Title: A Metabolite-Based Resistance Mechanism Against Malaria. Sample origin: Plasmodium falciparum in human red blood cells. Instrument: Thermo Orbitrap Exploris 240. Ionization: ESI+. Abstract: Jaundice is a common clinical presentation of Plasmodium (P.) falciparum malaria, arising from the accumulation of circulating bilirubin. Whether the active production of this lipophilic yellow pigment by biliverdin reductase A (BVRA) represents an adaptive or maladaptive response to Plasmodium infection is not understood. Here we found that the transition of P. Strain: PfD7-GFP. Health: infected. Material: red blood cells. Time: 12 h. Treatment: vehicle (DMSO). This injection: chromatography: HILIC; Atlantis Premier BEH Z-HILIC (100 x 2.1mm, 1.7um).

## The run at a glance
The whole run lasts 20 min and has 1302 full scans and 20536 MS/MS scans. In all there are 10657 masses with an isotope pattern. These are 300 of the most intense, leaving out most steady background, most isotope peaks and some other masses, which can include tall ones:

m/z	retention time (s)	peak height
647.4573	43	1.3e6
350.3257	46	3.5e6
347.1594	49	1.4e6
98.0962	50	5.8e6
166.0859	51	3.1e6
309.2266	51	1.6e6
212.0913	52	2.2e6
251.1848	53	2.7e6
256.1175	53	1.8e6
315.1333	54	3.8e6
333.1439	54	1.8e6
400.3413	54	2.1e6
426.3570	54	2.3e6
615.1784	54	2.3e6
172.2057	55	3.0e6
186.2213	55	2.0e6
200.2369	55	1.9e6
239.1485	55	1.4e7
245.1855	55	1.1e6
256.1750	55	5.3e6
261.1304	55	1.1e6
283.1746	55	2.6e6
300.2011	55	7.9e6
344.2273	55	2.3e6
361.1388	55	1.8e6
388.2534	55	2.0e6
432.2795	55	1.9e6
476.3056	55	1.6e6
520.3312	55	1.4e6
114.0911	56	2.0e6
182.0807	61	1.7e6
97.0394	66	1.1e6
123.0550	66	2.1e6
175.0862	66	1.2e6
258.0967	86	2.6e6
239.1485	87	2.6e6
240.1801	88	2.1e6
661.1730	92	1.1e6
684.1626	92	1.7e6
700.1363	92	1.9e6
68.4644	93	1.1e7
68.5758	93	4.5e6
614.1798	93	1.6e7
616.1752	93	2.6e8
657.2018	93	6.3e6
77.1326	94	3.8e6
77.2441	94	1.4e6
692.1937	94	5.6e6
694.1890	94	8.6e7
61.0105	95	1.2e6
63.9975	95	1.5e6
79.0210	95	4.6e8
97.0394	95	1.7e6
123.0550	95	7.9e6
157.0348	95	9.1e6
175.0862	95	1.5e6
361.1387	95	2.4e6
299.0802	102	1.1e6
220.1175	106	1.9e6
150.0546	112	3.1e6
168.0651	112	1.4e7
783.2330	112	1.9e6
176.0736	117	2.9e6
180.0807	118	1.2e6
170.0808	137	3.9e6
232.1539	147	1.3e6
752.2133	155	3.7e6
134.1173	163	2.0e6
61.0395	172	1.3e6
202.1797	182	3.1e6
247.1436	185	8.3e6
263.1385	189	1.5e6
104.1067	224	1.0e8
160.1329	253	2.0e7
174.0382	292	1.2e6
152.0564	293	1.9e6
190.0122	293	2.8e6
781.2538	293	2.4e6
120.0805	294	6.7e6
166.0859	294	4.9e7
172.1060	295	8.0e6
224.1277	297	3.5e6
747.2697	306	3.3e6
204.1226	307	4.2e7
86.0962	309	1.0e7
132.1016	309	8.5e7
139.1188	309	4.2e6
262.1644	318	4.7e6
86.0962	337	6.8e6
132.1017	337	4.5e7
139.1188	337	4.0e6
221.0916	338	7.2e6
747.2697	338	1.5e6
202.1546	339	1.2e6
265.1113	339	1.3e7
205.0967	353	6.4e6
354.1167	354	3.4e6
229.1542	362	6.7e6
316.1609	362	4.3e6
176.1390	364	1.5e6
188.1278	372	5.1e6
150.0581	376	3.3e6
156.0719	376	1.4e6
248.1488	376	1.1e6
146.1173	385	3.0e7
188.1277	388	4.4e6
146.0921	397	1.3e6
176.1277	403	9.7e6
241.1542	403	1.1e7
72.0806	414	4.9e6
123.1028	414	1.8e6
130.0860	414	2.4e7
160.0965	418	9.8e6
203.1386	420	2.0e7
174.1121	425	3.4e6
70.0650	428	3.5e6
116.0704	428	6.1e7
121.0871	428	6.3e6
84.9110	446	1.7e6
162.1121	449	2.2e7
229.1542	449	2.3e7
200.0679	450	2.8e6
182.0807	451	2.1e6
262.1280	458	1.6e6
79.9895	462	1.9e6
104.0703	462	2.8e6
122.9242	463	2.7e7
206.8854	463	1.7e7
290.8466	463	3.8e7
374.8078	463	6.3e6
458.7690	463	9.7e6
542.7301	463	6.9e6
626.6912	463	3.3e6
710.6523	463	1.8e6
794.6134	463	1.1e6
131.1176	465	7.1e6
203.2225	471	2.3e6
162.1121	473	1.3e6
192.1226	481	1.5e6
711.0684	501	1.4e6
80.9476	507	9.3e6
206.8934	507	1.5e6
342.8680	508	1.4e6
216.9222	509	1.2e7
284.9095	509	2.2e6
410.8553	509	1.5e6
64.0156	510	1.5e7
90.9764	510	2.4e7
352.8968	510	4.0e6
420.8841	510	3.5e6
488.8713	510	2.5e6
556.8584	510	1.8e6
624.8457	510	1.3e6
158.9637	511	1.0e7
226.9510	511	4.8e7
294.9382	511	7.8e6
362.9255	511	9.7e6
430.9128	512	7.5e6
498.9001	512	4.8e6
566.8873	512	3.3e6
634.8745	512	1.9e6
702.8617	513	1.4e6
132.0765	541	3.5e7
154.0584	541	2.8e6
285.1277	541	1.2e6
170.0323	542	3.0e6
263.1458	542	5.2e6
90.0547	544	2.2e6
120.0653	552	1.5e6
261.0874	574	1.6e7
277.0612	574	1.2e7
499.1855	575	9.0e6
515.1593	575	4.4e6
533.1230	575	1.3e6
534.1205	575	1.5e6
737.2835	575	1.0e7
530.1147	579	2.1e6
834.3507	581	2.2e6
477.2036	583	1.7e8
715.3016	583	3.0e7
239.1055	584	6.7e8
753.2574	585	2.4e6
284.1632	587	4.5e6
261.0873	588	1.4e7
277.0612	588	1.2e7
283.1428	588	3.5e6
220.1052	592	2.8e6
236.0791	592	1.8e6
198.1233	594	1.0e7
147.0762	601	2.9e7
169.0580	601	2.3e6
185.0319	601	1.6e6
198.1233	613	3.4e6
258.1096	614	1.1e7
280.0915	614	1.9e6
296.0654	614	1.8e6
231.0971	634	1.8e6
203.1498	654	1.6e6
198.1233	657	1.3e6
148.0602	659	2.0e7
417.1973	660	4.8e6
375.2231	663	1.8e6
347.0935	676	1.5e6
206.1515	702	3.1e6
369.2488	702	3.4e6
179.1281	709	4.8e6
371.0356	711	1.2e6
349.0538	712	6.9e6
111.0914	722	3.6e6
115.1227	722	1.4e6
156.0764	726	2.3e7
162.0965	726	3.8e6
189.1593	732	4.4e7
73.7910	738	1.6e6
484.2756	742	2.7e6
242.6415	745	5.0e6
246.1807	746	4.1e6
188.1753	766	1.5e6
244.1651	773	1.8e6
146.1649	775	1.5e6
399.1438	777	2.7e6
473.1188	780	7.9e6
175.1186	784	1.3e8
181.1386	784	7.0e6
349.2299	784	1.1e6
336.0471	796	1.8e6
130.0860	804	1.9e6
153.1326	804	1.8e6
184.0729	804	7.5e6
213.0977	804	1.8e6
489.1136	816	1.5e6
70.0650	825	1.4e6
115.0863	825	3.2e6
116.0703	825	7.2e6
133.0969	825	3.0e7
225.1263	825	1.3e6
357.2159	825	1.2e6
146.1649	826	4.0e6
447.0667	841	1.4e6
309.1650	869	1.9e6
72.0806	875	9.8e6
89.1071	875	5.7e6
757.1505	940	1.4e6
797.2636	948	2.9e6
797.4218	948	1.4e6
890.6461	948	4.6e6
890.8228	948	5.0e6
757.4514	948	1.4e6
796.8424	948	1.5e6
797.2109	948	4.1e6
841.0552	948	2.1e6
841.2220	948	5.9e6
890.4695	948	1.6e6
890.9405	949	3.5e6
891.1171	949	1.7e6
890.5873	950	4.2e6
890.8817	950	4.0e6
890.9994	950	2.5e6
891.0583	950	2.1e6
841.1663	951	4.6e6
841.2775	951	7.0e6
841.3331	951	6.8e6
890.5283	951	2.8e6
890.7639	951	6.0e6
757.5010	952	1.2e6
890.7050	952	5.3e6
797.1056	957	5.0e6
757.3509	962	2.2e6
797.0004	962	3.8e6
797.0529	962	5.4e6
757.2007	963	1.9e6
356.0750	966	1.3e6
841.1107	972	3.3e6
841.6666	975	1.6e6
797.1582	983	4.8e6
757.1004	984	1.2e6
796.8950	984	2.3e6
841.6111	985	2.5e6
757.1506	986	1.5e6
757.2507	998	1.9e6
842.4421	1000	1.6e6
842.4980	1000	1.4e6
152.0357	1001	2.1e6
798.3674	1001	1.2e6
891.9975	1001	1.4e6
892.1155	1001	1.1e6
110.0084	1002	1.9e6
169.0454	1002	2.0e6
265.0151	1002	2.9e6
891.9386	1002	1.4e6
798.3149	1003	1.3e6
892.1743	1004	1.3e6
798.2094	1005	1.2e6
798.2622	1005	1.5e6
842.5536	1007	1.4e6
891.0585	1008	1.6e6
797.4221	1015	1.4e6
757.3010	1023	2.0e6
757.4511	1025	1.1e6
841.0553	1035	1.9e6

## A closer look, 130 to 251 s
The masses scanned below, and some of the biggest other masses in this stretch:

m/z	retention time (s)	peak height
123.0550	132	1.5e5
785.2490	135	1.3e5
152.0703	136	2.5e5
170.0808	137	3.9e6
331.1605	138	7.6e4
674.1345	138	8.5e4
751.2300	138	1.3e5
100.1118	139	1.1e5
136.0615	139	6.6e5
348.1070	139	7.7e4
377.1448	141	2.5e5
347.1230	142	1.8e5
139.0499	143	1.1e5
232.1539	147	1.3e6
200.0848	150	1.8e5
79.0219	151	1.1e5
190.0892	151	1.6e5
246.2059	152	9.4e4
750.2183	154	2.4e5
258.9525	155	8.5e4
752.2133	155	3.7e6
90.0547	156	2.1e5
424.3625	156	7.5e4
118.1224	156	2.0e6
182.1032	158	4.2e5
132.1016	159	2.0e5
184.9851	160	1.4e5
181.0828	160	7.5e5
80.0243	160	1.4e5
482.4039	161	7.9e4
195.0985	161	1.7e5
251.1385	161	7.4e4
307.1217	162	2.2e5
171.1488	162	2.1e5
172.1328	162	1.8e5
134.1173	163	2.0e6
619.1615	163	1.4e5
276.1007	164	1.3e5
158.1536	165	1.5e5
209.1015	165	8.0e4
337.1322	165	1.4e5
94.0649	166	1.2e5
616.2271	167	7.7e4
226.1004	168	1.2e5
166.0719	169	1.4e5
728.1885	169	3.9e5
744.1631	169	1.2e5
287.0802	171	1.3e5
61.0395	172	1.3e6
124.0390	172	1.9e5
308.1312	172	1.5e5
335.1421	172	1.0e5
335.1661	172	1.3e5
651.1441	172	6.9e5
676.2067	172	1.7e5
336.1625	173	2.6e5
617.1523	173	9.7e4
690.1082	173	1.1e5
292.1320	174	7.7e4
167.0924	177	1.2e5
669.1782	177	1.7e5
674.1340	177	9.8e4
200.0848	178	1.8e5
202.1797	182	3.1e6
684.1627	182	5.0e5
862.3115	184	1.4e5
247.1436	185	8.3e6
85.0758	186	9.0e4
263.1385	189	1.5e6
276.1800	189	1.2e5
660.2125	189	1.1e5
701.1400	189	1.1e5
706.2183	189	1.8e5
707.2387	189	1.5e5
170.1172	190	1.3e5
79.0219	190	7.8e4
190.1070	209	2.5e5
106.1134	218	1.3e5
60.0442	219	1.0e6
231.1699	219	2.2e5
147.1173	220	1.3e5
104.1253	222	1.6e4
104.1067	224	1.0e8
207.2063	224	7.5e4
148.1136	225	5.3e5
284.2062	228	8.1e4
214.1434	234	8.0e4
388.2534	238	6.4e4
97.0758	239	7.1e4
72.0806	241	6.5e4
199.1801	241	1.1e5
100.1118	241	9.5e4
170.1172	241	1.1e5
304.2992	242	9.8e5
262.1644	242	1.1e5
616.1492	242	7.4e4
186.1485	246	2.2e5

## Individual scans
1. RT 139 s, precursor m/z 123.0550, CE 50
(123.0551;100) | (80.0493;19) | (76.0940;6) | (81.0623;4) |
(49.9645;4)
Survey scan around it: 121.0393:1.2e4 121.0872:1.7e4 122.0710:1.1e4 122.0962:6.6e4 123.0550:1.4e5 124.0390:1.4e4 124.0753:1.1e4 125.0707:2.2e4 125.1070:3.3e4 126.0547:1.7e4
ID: C6H7N2O+; most likely C6H6N2O as [M+H]+. No structure assigned. Confidence 0.93.
Structure candidates for C6H6N2O [M+H]+, most likely first: Nicotinamide, NC(=O)c1cccnc1: 43% | Isonicotinamide, NC(=O)c1ccncc1: 11% | 4H-pyrrolo[1,2-e][1,2,5]oxadiazine, C1=NOc2cccn2C1: 8% | none of these: 38%
Assigned peaks: 80.0493: C5H6N+ (loss of HNCO) | 123.0551: precursor

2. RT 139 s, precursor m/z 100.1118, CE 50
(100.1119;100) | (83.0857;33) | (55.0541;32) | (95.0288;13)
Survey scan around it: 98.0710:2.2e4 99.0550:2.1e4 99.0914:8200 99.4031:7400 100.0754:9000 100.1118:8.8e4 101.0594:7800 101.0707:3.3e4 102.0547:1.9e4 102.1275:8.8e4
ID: Ion formula C6H14N+; adduct and structure open. Confidence 1.00.
Assigned peaks: 55.0541: C4H7+ (loss of C2H7N) | 83.0857: C6H11+ (loss of NH3) | 100.1119: precursor

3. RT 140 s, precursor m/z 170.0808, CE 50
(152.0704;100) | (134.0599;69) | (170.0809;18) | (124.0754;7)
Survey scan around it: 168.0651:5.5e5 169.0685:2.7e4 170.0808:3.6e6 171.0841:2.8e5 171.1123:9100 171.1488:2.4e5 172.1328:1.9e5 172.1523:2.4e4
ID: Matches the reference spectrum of pyridoxine. Formula C8H11NO3, ion [M+H]+, structure Cc1ncc(CO)c(CO)c1O.
Assigned peaks: 124.0754: C7H10NO+ (loss of CH2O2) | 134.0599: C8H8NO+ (loss of 2 H2O) | 152.0704: C8H10NO2+ (loss of H2O) | 170.0809: precursor

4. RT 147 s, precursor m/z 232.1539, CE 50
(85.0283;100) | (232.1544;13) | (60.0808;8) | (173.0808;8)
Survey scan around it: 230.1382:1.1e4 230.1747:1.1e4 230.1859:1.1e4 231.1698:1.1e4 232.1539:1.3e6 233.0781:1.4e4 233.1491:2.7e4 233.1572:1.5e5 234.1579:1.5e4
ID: Lipid: CAR 4:0 (C11H21NO4, [M+H]+).
Assigned peaks: 60.0808: C3H10N+ | 85.0283: C4H5O2+ | 173.0808: C8H13O4+ (loss of C3H9N) | 232.1544: precursor

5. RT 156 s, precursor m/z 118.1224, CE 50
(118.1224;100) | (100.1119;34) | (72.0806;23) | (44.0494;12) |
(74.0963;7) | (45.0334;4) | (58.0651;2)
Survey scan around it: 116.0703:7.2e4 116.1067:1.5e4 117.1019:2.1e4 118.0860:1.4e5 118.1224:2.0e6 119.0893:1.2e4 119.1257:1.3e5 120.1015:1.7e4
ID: C6H15NO, seen as [M+H]+. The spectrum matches N,N-Diethylethanolamine, CCN(CC)CCO (MSI level 2). Compound class: Organic nitrogen compounds > Organonitrogen compounds.
Assigned peaks: 44.0494: C2H6N+ (loss of C4H10O) | 45.0334: C2H5O+ (loss of C4H11N) | 72.0806: C4H10N+ (loss of C2H6O) | 74.0963: C4H12N+ (loss of C2H4O) | 100.1119: C6H14N+ (loss of H2O) | 118.1224: precursor

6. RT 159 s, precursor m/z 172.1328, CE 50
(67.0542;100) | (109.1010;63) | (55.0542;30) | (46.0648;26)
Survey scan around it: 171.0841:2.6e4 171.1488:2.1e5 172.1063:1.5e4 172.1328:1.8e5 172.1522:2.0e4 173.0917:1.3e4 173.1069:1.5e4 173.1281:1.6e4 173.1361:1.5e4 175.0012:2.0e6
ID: C9H18NO2+; most likely C9H17NO2 as [M+H]+. No structure assigned. Confidence 0.87.
Assigned peaks: 46.0648: C2H8N+ | 55.0542: C4H7+ | 67.0542: C5H7+ | 109.1010: C8H13+ (loss of CH5NO2)

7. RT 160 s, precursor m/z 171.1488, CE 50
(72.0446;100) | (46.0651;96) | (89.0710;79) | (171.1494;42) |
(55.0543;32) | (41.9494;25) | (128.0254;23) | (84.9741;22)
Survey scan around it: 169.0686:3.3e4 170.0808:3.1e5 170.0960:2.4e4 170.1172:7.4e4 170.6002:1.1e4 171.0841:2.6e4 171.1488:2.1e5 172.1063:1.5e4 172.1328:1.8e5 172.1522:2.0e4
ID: [M+H]+ of C9H18N2O, probably 3-Cyclohexyl-1,1-dimethylurea, CN(C)C(=O)NC1CCCCC1. Confidence 0.90. Class: Organic carbonic acids and derivatives.
Structure candidates for C9H18N2O [M+H]+, most likely first: 3-Cyclohexyl-1,1-dimethylurea, CN(C)C(=O)NC1CCCCC1: 90% | none of these: 10%
Assigned peaks: 46.0651: C2H8N+ | 55.0543: C4H7+ | 72.0446: C3H6NO+ (loss of C6H13N) | 89.0710: C3H9N2O+ (loss of C6H10) | 171.1494: precursor

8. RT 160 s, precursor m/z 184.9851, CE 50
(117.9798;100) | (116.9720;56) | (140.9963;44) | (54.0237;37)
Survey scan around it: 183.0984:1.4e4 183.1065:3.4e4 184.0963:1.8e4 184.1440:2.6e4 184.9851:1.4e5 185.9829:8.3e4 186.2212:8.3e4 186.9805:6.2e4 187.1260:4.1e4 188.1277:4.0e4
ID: Reads as inorganic or metal-containing ion. A better scan would help confirm this. Confidence 0.78.

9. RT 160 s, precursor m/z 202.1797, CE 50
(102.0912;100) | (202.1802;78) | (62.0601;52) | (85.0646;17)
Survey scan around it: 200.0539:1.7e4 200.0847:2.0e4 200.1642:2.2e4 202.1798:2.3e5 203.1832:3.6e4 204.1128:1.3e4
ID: [M+H]+ of C11H23NO2, probably 4-Hydroxy-1-(2-hydroxyethyl)-2,2,6,6-tetramethylpiperidine, CC1(C)CC(O)CC(C)(C)N1CCO. Confidence 0.78. Class: Piperidines.
Structure candidates for C11H23NO2 [M+H]+, most likely first: 4-Hydroxy-1-(2-hydroxyethyl)-2,2,6,6-tetramethylpiperidine, CC1(C)CC(O)CC(C)(C)N1CCO: 78% | 1-(2-hydroxyethyl)-2,2,5,6-tetramethylpiperidin-4-ol, CC1C(O)CC(C)(C)N(CCO)C1C: 4% | 1-(2-hydroxyethyl)-2,2,5,5-tetramethylpiperidin-4-ol, CC1(C)CN(CCO)C(C)(C)CC1O: 4% | none of these: 14%
Assigned peaks: 62.0601: C2H8NO+ | 85.0646: C5H9O+ | 102.0912: C5H12NO+ | 202.1802: precursor

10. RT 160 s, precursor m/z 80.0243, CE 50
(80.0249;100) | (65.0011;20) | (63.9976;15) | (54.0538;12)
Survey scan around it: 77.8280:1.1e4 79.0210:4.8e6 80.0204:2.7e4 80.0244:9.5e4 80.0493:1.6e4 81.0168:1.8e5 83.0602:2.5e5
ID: Ion formula C2H7OS+; adduct and structure open. What was isolated is the M+1 isotope of that ion.

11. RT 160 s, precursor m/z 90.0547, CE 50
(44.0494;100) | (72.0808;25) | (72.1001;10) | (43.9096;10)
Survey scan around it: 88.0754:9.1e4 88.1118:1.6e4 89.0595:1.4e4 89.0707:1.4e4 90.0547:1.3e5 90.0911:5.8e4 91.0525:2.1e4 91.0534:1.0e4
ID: C3H8NO2+; most likely C3H7NO2 as [M+H]+. No structure assigned. Confidence 0.84.
Structure candidates for C3H7NO2 [M+H]+, most likely first: Sarcosine, CNCC(=O)O: 34% | none of these: 66%
Assigned peaks: 44.0494: C2H6N+ (loss of CH2O2)

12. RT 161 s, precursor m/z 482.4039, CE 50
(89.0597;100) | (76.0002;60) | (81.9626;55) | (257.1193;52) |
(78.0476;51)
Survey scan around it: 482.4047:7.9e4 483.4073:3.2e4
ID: Tentative composition C25H56NO7+. A better scan would help confirm this.

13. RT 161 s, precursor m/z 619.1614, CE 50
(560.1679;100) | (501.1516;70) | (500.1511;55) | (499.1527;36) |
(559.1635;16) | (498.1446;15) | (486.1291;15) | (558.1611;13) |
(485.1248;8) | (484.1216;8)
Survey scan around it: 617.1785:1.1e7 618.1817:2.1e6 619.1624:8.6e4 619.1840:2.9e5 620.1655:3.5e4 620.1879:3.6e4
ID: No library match. Candidate ion formulas, none certain: C35H25F2N4O3S+, score 0.11. The spectrum may be mixed.

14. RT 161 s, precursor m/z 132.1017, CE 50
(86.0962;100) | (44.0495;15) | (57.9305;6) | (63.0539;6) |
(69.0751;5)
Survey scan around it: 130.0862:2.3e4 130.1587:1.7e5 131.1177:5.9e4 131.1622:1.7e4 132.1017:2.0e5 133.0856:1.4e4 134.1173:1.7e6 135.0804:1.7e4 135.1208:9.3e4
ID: C6H14NO2+; most likely C6H13NO2 as [M+H]+. No structure assigned. Confidence 0.85. Class: Carboxylic acids and derivatives.
Structure candidates for C6H13NO2 [M+H]+, most likely first: Leucine, CC(C)CC(N)C(=O)O: 14% | none of these: 86%
Assigned peaks: 44.0495: C2H6N+ (loss of C4H8O2) | 86.0962: C5H12N+ (loss of CH2O2)

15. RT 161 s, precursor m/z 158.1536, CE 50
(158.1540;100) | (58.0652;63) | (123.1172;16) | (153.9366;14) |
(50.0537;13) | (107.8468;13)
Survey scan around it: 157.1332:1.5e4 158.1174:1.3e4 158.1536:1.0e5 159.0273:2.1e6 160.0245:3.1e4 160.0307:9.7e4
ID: C9H20NO+; most likely C9H19NO as [M+H]+. No structure assigned. Confidence 0.72.
Structure candidates for C9H19NO [M+H]+, most likely first: 2,2,6,6-Tetramethyl-4-piperidinol, CC1(C)CC(O)CC(C)(C)N1: 37% | none of these: 63%
Assigned peaks: 58.0652: C3H8N+ | 123.1172: C9H15+ (loss of H2O + NH3) | 158.1540: precursor

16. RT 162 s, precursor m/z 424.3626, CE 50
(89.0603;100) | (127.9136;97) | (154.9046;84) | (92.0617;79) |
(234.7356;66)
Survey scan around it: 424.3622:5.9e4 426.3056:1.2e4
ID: Tentative composition C22H50NO6+. A better scan would help confirm this. Much of the strong signal is not assigned to this ion.

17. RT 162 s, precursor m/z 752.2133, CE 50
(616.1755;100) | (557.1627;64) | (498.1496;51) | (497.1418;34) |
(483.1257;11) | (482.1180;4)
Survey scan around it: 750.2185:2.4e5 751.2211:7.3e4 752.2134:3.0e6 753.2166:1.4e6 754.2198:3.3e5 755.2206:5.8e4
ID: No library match. Candidate ion formulas, none certain: C32H38N3O18+, score 0.73. Top candidate: [M+H]+ of C32H37N3O18. If C32H38N3O18+: peaks explained: 616.1755 C28H30N3O13+, 498.1496 C24H24N3O9+, 482.1180 C23H20N3O9+.

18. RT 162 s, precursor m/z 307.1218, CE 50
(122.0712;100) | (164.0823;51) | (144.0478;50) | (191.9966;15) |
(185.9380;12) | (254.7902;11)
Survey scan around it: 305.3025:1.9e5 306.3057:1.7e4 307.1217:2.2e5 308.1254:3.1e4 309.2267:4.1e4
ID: C14H19N4O2S+; most likely C14H19N4O2S as [M]+. No structure assigned. Confidence 0.97.
Structure candidates for C14H19N4O2S [M]+, most likely first: CC(=O)Nc1nc(C)ncc1C[n+]1csc(CCO)c1C (in silico): 20% | CC(=O)OCCc1sc[n+](Cc2cnc(C)nc2N)c1C: 9% | CC(=O)Nc1ccc(C[n+]2csc(CCO)c2C)c(N)n1: 3% | none of these: 68%
Assigned peaks: 122.0712: C6H8N3+ | 144.0478: C6H10NOS+ | 164.0823: C8H10N3O+

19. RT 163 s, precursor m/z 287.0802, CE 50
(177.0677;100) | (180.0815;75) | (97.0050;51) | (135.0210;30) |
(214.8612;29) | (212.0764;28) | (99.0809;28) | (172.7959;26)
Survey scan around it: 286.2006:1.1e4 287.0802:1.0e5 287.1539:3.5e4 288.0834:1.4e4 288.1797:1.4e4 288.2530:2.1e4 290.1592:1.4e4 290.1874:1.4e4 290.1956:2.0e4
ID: Tentative composition C9H21O6P2+. A better scan would help confirm this. Confidence 0.70.
Structure candidates for C9H20O6P2 [M+H]+, most likely first: CCC1(COP(C)(=O)OC)COP(C)(=O)OC1: 31% | none of these: 69%
Assigned peaks: 97.0050: CH6O3P+ | 99.0809: C6H11O+ | 135.0210: C4H8O3P+ | 177.0677: C7H14O3P+

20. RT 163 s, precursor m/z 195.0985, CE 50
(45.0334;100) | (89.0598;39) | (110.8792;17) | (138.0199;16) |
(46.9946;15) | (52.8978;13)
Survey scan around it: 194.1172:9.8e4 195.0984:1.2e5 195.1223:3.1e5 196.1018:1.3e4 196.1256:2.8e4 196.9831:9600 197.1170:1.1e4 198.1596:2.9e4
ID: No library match. Formula: undetermined. By mass alone: 89.0598 C4H9O2+, 45.0334 C2H5O+. Possible markers: 89.0598 (polyethylene glycol unit). The spectrum may be mixed.

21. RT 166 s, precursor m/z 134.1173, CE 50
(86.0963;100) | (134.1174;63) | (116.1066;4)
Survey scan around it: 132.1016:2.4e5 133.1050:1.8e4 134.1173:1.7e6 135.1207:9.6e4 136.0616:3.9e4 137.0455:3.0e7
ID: Ion formula C6H16NO2+; adduct and structure open. Confidence 1.00.
Assigned peaks: 86.0963: C5H12N+ (loss of CH4O2) | 116.1066: C6H14NO+ (loss of H2O) | 134.1174: precursor

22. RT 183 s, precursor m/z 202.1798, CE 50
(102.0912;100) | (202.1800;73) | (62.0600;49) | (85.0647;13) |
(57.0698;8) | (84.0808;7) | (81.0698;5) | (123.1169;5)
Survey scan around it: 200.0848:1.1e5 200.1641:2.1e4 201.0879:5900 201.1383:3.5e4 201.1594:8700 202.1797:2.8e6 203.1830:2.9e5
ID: Neutral formula C11H23NO2 ([M+H]+); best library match 4-Hydroxy-1-(2-hydroxyethyl)-2,2,6,6-tetramethylpiperidine, SMILES CC1(C)CC(O)CC(C)(C)N1CCO.
Assigned peaks: 57.0698: C4H9+ | 62.0600: C2H8NO+ | 81.0698: C6H9+ | 84.0808: C5H10N+ tetrahydropyridinium (piperidine type) | 85.0647: C5H9O+ | 102.0912: C5H12NO+ | 123.1169: C9H15+ | 202.1800: precursor

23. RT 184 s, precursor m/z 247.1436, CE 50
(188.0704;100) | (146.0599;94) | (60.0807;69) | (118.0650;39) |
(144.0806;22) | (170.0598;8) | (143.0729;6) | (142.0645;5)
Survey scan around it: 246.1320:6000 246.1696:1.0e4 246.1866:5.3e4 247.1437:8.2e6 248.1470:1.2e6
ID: [M+H]+ of Hypaphorine (C14H18N2O2); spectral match. C[N+](C)(C)C(Cc1c[nH]c2ccccc12)C(=O)[O-].
Assigned peaks: 60.0807: C3H10N+ protonated trimethylamine | 118.0650: C8H8N+ (*c1c[nH]c2ccccc12) | 142.0645: C10H8N+ | 144.0806: C10H10N+ | 146.0599: C9H8NO+ | 170.0598: C11H8NO+ | 188.0704: C11H10NO2+ (loss of C3H9N)

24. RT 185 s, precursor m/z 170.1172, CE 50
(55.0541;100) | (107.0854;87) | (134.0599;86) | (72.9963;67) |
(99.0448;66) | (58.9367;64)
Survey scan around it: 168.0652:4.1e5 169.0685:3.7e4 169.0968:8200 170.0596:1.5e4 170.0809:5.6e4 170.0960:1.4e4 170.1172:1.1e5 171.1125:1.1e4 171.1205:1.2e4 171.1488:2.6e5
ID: Ion formula C9H16NO2+; adduct and structure open. Confidence 0.94.
Assigned peaks: 55.0541: C4H7+ | 99.0448: C5H7O2+ (loss of C4H9N) | 107.0854: C8H11+ (loss of CH5NO2)

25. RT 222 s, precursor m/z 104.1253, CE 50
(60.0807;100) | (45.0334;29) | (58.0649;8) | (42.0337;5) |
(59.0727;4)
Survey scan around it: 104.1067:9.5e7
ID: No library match. Formula: undetermined. The spectrum may be mixed.

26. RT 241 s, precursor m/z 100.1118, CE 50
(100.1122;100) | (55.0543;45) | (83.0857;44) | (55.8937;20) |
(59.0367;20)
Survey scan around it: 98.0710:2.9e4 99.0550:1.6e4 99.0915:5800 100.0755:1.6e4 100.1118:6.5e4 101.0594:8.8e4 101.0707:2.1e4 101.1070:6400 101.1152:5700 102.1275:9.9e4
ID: Ion formula C6H14N+; adduct and structure open. Confidence 1.00.
Assigned peaks: 55.0543: C4H7+ (loss of C2H7N) | 83.0857: C6H11+ (loss of NH3) | 100.1122: precursor

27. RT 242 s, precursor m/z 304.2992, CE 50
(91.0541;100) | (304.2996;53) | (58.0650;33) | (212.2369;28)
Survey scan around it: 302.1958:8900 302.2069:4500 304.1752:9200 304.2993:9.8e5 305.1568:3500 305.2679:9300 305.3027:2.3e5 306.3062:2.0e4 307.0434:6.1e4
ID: Ion formula C21H38N+; adduct and structure open. Confidence 1.00.
Assigned peaks: 58.0650: C3H8N+ | 91.0541: C7H7+ | 212.2369: C14H30N+ (loss of C7H8) | 304.2996: precursor

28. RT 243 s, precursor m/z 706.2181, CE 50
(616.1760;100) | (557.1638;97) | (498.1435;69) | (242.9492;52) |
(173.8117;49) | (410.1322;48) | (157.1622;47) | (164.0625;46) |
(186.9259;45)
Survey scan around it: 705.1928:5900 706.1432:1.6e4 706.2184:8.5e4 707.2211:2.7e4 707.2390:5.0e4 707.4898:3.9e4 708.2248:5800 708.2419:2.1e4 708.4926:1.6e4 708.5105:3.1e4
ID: Formula C33H39BrF3N5O4 ([M+H]+), rings plus double bonds: 15. No structure assigned.
Assigned peaks: 186.9259: C5H2BrNO2+• | 242.9492: C4H3BrF3N4+ | 616.1760: C31H34BrF3N3O2+ (loss of C2H6N2O2)

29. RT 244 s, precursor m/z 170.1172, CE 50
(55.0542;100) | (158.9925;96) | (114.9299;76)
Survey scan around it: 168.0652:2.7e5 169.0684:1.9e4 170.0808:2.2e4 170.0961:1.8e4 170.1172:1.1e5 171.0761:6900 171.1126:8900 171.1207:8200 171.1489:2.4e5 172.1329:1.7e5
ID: Ion formula C9H16NO2+; adduct and structure open. Much of the strong signal is not assigned to this ion.

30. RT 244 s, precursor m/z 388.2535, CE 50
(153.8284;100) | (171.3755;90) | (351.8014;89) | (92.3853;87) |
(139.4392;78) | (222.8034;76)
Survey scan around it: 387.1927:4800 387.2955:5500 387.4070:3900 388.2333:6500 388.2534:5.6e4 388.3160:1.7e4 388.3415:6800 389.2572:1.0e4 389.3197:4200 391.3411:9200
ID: Tentative composition C16H38NO9+. A better scan would help confirm this. Much of the strong signal is not assigned to this ion.

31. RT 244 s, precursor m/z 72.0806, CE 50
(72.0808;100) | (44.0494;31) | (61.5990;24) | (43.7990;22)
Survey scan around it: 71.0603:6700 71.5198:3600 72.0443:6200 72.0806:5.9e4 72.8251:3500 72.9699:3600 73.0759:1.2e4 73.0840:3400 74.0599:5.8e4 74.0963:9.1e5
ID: Ion formula C4H10N+; adduct and structure open. A better scan would help confirm this.

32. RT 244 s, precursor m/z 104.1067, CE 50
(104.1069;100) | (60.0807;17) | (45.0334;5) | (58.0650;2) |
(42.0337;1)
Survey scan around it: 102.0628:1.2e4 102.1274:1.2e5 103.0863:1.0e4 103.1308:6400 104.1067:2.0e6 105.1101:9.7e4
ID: Ion formula C5H14NO+; adduct and structure open. Confidence 1.00.
Assigned peaks: 42.0337: C2H4N+ | 45.0334: C2H5O+ (loss of C3H9N) | 58.0650: C3H8N+ (loss of C2H6O) | 60.0807: C3H10N+ (loss of C2H4O) | 104.1069: precursor

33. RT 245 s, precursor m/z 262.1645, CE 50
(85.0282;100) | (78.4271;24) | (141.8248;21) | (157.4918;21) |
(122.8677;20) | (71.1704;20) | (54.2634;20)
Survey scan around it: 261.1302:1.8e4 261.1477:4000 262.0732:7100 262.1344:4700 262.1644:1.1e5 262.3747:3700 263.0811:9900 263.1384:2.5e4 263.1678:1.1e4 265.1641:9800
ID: Tentative composition C12H24NO5+. Much of the strong signal is not assigned to this ion.

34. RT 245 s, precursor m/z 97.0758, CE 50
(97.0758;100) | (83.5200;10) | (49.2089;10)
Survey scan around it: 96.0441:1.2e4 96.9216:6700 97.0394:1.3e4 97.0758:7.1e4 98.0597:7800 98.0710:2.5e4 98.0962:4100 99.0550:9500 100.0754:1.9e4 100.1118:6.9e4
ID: Ion formula C5H9N2+; adduct and structure open. A better scan would help confirm this.

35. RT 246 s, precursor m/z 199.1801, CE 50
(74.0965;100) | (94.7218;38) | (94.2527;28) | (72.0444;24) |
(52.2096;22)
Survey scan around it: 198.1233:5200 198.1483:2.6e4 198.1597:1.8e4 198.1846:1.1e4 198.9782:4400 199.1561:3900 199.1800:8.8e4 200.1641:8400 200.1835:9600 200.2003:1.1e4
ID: C11H23N2O+; most likely C11H22N2O as [M+H]+. No structure assigned. Confidence 0.89. Class: Organic carbonic acids and derivatives. A better scan would help confirm this.
Structure candidates for C11H22N2O [M+H]+, most likely first: 3-cyclohexyl-1,1-diethylurea, CCN(CC)C(=O)NC1CCCCC1: 18% | none of these: 82%
Assigned peaks: 72.0444: C3H6NO+ | 74.0965: C4H12N+

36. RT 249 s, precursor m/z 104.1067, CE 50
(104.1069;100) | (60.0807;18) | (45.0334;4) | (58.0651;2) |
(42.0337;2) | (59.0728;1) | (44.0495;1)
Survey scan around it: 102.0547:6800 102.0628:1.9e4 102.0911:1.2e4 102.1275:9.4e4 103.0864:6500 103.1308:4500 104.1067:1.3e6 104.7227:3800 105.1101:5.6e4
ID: C5H14NO, seen as [M]+. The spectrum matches Choline, C[N+](C)(C)CCO (MSI level 2). Class: Organonitrogen compounds.
Assigned peaks: 44.0495: C2H6N+ (loss of C3H8O) | 45.0334: C2H5O+ (loss of C3H9N) | 58.0651: C3H8N+ dimethyliminium | 60.0807: C3H10N+ protonated trimethylamine | 104.1069: precursor

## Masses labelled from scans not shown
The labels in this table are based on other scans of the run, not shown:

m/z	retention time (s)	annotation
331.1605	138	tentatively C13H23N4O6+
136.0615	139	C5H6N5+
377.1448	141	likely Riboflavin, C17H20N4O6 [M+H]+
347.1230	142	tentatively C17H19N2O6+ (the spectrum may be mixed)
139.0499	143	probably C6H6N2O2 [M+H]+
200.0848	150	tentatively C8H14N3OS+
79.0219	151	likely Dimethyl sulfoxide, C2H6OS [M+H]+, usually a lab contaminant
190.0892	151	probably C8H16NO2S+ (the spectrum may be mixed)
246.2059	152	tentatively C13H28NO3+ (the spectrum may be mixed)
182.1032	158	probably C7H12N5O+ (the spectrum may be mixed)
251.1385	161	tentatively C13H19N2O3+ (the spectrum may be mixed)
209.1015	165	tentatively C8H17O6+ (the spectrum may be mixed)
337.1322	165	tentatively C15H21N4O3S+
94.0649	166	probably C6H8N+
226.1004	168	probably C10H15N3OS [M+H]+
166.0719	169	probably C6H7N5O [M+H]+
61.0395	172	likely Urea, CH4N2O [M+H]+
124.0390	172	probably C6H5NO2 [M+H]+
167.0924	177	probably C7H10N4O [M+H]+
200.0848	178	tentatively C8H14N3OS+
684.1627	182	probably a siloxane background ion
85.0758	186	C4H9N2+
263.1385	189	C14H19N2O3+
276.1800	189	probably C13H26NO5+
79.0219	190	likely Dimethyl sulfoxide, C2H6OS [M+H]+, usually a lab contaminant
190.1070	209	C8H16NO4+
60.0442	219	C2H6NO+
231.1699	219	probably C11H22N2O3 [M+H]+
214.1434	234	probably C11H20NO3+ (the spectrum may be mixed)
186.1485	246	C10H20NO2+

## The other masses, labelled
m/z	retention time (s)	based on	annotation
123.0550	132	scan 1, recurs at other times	probably C6H6N2O [M+H]+ (perhaps background, or a peak's tail)
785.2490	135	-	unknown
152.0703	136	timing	probably [M+H-H2O]+ of the molecule that gives 170.0808 (putatively pyridoxine)
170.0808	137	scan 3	putatively pyridoxine, C8H11NO3 [M+H]+
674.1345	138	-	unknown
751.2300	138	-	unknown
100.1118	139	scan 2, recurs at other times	C6H14N+ (perhaps background, or a peak's tail)
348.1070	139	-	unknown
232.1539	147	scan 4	CAR 4:0, C11H21NO4 [M+H]+
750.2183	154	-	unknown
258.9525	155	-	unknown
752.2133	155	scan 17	unknown
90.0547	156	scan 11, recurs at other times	probably C3H7NO2 [M+H]+ (perhaps background, or a peak's tail)
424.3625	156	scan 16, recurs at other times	tentatively C22H50NO6+ (the spectrum may be mixed) (perhaps background, or a peak's tail)
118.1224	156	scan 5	putatively N,N-Diethylethanolamine, C6H15NO [M+H]+, usually a lab contaminant
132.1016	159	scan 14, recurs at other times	probably C6H13NO2 [M+H]+ (perhaps background, or a peak's tail)
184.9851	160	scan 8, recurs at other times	probably an inorganic or metal-containing ion (perhaps background, or a peak's tail)
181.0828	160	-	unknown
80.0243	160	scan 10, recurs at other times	perhaps an isotope peak of C2H7OS+ (perhaps background, or a peak's tail)
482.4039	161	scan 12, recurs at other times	tentatively C25H56NO7+ (perhaps background, or a peak's tail)
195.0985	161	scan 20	unknown
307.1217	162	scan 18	probably C14H19N4O2S [M]+
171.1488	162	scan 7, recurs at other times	likely 3-Cyclohexyl-1,1-dimethylurea, C9H18N2O [M+H]+ (perhaps background, or a peak's tail)
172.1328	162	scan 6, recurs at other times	probably C9H17NO2 [M+H]+ (perhaps background, or a peak's tail)
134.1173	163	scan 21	C6H16NO2+
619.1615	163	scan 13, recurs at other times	unknown (perhaps background, or a peak's tail)
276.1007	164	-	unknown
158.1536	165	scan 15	probably C9H19NO [M+H]+
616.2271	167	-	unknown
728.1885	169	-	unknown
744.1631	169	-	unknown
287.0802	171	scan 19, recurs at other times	tentatively C9H21O6P2+ (perhaps background, or a peak's tail)
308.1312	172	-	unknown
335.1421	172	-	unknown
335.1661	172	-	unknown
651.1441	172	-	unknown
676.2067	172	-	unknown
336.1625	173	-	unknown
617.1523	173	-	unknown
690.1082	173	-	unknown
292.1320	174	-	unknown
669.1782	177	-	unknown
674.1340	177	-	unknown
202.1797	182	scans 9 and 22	likely 4-Hydroxy-1-(2-hydroxyethyl)-2,2,6,6-tetramethylpiperidine, C11H23NO2 [M+H]+, usually a lab contaminant
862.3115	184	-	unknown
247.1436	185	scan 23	putatively Hypaphorine, C14H18N2O2 [M+H]+
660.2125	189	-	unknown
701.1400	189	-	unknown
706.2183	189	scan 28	probably C33H39BrF3N5O4 [M+H]+
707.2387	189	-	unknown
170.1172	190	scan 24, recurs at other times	C9H16NO2+ (perhaps background, or a peak's tail)
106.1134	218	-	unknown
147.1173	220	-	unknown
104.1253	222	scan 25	unknown
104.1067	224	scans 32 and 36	putatively Choline, C5H14NO [M]+
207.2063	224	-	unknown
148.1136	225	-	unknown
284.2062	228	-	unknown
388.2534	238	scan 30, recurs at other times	tentatively C16H38NO9+ (the spectrum may be mixed) (perhaps background, or a peak's tail)
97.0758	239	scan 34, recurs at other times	probably C5H9N2+ (perhaps background, or a peak's tail)
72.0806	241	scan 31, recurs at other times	probably C4H10N+ (perhaps background, or a peak's tail)
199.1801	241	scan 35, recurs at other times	probably C11H22N2O [M+H]+ (perhaps background, or a peak's tail)
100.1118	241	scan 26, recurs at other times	C6H14N+ (perhaps background, or a peak's tail)
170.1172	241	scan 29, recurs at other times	probably C9H16NO2+ (the spectrum may be mixed) (perhaps background, or a peak's tail)
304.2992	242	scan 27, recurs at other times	C21H38N+ (perhaps background, or a peak's tail)
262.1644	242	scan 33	tentatively C12H24NO5+ (the spectrum may be mixed)
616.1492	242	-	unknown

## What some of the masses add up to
- At 137 s, 2 masses probably come from one molecule, putatively pyridoxine (C8H11NO3): 170.0808 [M+H]+ and 152.0703 [M+H-H2O]+.